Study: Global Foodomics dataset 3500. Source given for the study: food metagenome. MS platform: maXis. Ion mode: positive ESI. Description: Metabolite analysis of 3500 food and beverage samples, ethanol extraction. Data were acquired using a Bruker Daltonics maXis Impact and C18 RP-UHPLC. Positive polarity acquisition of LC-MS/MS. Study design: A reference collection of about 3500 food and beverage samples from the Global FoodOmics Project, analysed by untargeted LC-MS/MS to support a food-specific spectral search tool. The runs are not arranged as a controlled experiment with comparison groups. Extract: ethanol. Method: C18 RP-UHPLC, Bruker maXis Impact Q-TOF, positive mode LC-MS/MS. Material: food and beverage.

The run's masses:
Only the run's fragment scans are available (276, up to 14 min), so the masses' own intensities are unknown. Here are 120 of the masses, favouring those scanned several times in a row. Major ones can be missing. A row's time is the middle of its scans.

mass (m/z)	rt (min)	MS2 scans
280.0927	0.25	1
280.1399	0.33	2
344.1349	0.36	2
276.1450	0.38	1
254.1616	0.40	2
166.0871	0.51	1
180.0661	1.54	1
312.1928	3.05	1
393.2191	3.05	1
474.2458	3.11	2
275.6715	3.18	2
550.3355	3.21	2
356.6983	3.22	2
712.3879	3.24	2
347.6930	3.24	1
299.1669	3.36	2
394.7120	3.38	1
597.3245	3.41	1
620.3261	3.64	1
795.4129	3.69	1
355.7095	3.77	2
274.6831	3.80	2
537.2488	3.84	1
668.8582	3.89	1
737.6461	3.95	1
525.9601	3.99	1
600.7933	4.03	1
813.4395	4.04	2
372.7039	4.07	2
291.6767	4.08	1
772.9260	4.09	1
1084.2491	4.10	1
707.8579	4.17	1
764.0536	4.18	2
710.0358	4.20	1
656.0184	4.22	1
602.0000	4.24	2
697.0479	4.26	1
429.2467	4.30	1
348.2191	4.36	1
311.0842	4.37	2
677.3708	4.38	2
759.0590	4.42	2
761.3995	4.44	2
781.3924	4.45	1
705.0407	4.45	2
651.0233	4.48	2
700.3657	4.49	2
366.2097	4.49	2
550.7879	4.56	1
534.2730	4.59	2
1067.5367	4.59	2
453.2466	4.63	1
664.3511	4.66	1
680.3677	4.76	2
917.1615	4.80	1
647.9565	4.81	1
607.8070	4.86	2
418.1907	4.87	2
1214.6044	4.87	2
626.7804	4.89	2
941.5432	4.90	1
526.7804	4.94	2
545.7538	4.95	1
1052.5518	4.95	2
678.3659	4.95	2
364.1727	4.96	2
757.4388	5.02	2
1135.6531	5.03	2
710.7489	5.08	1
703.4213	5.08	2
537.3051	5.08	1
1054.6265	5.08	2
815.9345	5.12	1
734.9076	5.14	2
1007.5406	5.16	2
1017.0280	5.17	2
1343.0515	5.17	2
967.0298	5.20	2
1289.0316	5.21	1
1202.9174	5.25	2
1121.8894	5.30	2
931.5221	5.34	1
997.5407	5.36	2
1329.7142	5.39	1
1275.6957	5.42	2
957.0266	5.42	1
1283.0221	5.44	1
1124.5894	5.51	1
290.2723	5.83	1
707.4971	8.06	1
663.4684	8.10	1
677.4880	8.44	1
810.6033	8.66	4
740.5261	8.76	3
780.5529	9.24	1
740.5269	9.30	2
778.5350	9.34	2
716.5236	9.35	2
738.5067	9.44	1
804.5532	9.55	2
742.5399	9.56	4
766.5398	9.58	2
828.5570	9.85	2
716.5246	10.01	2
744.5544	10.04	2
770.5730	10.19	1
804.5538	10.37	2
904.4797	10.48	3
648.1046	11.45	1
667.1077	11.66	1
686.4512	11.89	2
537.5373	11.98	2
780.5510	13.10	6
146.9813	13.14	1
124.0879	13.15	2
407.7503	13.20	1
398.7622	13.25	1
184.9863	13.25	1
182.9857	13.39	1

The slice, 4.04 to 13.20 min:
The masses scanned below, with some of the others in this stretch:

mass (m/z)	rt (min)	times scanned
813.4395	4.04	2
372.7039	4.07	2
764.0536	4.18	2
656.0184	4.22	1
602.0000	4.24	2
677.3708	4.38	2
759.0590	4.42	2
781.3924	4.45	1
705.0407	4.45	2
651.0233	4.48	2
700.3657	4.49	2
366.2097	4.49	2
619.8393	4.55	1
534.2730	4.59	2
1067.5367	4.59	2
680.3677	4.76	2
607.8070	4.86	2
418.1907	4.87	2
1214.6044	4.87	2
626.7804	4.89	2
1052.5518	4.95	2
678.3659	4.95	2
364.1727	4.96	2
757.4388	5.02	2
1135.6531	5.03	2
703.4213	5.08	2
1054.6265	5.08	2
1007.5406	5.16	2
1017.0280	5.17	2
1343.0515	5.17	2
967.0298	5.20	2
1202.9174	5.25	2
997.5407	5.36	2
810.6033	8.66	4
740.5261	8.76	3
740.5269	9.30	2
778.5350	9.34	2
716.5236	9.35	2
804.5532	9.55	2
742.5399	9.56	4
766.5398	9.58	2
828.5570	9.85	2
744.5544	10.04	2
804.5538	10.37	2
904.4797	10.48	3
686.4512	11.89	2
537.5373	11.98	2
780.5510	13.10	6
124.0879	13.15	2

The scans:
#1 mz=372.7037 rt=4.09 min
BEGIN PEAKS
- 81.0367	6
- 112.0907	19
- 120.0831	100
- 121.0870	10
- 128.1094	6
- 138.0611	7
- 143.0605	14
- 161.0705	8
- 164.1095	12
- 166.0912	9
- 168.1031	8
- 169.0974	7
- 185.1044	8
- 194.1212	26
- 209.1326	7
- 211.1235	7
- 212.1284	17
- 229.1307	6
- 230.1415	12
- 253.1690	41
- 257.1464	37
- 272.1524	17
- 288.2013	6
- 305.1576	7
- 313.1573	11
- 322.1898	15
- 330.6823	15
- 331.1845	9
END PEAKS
By mass alone: 143.0605 C9H7N2+. No formula scored well. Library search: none.

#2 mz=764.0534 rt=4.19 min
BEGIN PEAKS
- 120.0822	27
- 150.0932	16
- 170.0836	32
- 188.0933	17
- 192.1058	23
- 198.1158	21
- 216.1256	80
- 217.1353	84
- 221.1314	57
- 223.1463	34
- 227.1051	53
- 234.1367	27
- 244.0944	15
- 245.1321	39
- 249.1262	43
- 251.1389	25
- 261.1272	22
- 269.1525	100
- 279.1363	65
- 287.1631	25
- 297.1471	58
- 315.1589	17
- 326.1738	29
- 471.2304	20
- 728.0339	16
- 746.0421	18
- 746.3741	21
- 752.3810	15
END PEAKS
Neutral losses: H2O to 746.0421, 2 H2O to 728.0339. No formula scored well. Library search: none.

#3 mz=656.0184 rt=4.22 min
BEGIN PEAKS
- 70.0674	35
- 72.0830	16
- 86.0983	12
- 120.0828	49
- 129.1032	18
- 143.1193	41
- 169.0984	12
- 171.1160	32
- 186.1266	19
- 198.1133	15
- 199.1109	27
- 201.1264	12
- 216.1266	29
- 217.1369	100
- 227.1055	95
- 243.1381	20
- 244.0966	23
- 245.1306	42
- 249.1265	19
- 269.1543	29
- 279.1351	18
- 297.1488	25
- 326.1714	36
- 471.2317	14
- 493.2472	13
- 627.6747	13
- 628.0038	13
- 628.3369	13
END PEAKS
By mass alone: 171.1160 C13H15+, 129.1032 C6H13N2O+. No formula scored well. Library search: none.

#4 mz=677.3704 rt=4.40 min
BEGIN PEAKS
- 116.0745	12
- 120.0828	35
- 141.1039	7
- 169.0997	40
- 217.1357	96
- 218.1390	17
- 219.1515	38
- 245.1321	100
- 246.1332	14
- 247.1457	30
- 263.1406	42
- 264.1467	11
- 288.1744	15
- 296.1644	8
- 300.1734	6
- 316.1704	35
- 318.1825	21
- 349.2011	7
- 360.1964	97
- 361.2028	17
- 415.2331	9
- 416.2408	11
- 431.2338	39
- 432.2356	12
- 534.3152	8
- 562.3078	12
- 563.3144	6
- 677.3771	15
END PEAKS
[M+H]+ of C36H48N6O7; probably CC(NC(=O)C(NC(=O)C(N)Cc1ccccc1)C(C)C)C(=O)N1CCCC1C(=O)NC(Cc1ccccc1)C(=O)N1CCCC1C(=O)O or a near isomer. Likely class: Polypeptides.

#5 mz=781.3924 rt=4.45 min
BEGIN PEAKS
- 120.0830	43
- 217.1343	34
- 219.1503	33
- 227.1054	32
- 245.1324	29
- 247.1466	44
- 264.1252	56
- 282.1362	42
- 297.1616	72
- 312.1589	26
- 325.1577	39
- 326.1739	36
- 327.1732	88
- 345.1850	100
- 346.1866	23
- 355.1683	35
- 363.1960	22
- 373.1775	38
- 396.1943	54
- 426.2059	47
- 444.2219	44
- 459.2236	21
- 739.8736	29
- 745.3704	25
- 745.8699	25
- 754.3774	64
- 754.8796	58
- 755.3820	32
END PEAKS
Neutral losses: 2 H2O to 745.3704. No formula scored well. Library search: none.

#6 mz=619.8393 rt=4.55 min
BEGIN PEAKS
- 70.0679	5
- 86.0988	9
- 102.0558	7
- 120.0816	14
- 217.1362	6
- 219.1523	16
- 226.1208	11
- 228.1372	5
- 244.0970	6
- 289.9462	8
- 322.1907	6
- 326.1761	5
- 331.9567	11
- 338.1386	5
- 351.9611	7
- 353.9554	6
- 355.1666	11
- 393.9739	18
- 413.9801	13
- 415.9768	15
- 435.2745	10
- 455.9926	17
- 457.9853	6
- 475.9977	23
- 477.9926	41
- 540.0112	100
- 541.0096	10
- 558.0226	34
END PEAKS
Likely inorganic or metal-containing ion.

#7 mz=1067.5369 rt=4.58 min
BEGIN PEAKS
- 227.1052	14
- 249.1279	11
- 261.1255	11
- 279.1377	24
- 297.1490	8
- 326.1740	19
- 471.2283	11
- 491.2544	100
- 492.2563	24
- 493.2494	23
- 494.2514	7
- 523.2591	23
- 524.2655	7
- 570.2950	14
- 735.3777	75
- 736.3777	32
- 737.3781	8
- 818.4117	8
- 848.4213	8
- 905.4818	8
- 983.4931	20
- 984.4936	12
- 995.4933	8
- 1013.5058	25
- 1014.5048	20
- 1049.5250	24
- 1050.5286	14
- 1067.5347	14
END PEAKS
Neutral losses: H2O to 1049.5250, 3 H2O to 1013.5058. No formula scored well. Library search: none.

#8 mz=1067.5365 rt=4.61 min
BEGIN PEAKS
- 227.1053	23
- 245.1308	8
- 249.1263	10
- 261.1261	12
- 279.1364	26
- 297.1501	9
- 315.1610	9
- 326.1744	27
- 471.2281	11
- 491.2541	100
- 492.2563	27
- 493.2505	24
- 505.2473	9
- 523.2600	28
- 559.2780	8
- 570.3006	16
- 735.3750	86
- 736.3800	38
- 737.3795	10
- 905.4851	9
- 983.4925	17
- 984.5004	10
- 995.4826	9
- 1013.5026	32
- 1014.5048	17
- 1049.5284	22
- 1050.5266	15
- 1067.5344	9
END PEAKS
Neutral losses: H2O to 1049.5284, 3 H2O to 1013.5026. No formula scored well. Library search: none.

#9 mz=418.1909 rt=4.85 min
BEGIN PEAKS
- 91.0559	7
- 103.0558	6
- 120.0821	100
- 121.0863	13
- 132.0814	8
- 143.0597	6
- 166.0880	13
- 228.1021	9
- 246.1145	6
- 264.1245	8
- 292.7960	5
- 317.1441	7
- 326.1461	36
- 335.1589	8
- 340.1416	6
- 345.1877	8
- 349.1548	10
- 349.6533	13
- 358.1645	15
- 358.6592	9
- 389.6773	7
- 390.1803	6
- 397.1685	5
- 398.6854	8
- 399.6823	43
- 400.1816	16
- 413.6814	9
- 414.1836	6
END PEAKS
Neutral losses: H2O to 400.1816. By mass alone: 143.0597 C9H7N2+, 132.0814 C9H10N+. No formula scored well. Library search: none.

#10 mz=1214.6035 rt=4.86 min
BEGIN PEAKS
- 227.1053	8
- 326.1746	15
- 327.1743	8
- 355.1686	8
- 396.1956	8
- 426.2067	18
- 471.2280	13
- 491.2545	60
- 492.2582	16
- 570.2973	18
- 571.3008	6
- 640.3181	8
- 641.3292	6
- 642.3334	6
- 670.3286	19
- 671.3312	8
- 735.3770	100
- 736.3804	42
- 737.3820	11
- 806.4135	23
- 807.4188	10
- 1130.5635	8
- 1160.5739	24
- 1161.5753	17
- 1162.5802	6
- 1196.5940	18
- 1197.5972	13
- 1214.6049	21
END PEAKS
Neutral losses: H2O to 1196.5940, 3 H2O to 1160.5739. No formula scored well. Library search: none.

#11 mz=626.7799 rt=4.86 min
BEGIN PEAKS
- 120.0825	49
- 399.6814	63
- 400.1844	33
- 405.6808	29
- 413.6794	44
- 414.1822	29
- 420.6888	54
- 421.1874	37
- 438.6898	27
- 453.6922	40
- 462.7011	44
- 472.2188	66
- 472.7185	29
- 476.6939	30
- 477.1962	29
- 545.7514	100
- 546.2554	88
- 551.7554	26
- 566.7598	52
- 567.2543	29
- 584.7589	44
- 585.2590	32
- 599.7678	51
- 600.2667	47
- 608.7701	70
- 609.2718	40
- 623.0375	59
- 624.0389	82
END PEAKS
Neutral losses: H2O to 608.7701, HCN to 599.7678, C2H4O2 to 566.7598. No formula scored well. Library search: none.

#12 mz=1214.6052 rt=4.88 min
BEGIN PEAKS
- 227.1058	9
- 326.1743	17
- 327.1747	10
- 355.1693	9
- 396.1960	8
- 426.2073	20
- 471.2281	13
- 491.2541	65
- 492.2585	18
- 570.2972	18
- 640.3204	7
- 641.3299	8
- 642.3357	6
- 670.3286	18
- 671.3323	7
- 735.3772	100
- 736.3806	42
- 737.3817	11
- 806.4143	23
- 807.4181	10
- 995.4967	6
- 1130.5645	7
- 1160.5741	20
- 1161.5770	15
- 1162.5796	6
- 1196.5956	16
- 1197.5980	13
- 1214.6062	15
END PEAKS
Neutral losses: H2O to 1196.5956, 3 H2O to 1160.5741. No formula scored well. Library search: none.

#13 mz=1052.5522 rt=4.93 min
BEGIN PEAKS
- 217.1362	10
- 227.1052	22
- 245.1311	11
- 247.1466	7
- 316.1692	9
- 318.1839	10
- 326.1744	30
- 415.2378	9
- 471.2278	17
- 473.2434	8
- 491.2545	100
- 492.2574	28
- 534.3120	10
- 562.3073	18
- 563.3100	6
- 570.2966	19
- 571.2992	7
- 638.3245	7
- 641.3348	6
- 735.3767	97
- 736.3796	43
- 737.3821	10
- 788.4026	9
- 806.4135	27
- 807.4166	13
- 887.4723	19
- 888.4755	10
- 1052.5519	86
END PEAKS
Tentatively CC(NC(=O)C(NC(=O)C(N)Cc1ccccc1)C(C)C)C(=O)N1CCCC1C(=O)NC(Cc1ccccc1)C(=O)N1CCCC1C(=O)NC(CCC(=O)O)C(=O)NC(C(=O)NC(Cc1ccccc1)C(=O)O)C(C)C or a related isomer (C55H73N9O12, [M+H]+). Likely class: Carboxylic acids and derivatives.

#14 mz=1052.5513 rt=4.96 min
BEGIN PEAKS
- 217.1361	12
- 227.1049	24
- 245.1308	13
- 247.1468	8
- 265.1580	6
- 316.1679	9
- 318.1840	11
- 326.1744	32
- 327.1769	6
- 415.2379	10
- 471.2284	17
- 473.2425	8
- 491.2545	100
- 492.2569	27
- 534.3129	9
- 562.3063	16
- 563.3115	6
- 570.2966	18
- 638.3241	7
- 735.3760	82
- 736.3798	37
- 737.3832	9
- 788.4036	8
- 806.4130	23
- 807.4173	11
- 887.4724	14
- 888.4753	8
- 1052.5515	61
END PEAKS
Tentatively CC(NC(=O)C(NC(=O)C(N)Cc1ccccc1)C(C)C)C(=O)N1CCCC1C(=O)NC(Cc1ccccc1)C(=O)N1CCCC1C(=O)NC(CCC(=O)O)C(=O)NC(C(=O)NC(Cc1ccccc1)C(=O)O)C(C)C or a related isomer (C55H73N9O12, [M+H]+). Likely class: Carboxylic acids and derivatives. This scan alone may not settle the call.

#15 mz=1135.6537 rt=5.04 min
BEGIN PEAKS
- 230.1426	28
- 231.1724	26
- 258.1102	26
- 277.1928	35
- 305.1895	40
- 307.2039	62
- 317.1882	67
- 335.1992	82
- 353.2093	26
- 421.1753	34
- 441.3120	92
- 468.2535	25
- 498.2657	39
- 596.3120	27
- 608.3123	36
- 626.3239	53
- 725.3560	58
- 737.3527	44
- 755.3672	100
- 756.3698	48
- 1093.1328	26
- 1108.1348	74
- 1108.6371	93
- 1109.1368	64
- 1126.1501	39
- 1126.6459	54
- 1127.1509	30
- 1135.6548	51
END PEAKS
Neutral losses: HCN to 1108.6371. No formula scored well. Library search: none.

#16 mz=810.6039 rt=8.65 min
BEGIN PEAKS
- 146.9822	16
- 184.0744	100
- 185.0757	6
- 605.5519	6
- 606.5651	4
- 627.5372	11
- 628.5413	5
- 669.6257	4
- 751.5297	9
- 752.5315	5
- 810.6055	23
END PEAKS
Tentative composition C46H85NO8P+. This scan alone may not settle the call.

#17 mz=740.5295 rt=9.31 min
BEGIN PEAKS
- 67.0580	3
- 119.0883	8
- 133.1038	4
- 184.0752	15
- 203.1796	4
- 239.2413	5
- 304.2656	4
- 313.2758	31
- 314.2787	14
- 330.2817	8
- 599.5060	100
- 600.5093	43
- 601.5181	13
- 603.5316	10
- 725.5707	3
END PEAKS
Ion formula C39H75NNaO10+; adduct and structure open. This ion alone may not settle the call.

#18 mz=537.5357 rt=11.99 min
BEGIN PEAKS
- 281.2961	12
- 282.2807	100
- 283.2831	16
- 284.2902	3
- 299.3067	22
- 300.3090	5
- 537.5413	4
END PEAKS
Tentatively N-[2-(hexadecanoylamino)ethyl]hexadecanamide, CCCCCCCCCCCCCCCC(=O)NCCNC(=O)CCCCCCCCCCCCCCC or a related isomer (C34H68N2O2, [M+H]+).

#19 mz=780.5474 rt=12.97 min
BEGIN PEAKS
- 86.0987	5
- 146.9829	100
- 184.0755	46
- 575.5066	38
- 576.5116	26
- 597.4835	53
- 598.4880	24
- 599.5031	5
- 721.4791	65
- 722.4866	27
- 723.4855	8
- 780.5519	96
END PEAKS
Ion formula C42H80NNaO8P+; adduct and structure open. Likely class: Glycerophospholipids.

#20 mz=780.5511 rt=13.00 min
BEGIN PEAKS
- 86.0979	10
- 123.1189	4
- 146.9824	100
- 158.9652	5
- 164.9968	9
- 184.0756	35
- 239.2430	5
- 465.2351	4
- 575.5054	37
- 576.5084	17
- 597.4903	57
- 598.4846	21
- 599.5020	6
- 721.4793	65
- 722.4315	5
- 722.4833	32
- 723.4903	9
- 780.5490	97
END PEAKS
Neutral losses: C3H9N to 721.4793. Likely formula C42H80NO8P ([M+Na]+, ion C42H80NNaO8P+).

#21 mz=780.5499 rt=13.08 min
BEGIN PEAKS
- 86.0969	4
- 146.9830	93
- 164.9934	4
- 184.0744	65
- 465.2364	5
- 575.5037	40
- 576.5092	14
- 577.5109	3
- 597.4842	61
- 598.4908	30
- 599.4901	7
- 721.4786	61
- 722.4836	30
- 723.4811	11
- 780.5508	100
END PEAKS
Neutral losses: C3H9N to 721.4786. Ion formula C42H80NNaO8P+; adduct and structure open. Likely class: Glycerophospholipids.

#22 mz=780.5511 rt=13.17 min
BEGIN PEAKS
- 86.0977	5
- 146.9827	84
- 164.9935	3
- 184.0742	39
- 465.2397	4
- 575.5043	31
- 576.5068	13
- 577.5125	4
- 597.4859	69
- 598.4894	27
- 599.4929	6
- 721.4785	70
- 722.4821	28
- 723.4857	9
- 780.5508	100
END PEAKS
Neutral losses: C3H9N to 721.4785. Ion formula C42H80NNaO8P+; adduct and structure open. Likely class: Glycerophospholipids.

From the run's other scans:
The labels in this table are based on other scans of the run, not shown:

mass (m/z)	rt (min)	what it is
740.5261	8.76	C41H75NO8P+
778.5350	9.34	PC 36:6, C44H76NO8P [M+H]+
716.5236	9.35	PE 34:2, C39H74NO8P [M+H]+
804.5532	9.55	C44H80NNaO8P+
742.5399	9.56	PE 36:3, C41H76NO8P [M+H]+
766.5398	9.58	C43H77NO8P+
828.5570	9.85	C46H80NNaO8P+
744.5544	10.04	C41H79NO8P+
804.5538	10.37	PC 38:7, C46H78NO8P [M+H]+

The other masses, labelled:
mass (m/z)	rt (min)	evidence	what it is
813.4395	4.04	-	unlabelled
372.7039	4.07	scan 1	unlabelled
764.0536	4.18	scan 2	unlabelled
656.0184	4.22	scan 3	unlabelled
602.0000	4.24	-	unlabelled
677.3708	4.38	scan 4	likely CC(NC(=O)C(NC(=O)C(N)Cc1ccccc1)C(C)C)C(=O)N1CCCC1C(=O)NC(Cc1ccccc1)C(=O)N1CCCC1C(=O)O or an isomer, C36H48N6O7 [M+H]+
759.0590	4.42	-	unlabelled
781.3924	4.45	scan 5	unlabelled
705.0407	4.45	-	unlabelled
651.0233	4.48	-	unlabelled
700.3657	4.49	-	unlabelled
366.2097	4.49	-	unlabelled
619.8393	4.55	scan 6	probably an inorganic or metal-containing ion
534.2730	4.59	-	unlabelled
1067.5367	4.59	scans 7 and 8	unlabelled
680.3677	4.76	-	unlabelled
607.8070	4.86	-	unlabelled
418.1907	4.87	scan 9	unlabelled
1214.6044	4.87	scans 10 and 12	unlabelled
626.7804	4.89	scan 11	unlabelled
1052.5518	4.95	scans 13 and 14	tentatively CC(NC(=O)C(NC(=O)C(N)Cc1ccccc1)C(C)C)C(=O)N1CCCC1C(=O)NC(Cc1ccccc1)C(=O)N1CCCC1C(=O)NC(CCC(=O)O)C(=O)NC(C(=O)NC(Cc1ccccc1)C(=O)O)C(C)C or an isomer, C55H73N9O12 [M+H]+
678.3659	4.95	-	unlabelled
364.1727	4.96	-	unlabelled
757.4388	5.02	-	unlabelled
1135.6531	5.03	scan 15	unlabelled
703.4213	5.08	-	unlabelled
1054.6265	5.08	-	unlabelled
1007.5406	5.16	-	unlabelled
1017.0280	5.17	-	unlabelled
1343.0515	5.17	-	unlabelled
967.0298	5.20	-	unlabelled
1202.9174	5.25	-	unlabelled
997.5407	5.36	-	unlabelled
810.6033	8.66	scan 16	tentatively C46H85NO8P+
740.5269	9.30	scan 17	probably C39H75NNaO10+
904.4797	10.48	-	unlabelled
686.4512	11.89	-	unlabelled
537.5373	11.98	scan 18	tentatively N-[2-(hexadecanoylamino)ethyl]hexadecanamide or an isomer, C34H68N2O2 [M+H]+, usually a lab contaminant
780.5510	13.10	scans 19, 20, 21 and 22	probably C42H80NO8P [M+Na]+
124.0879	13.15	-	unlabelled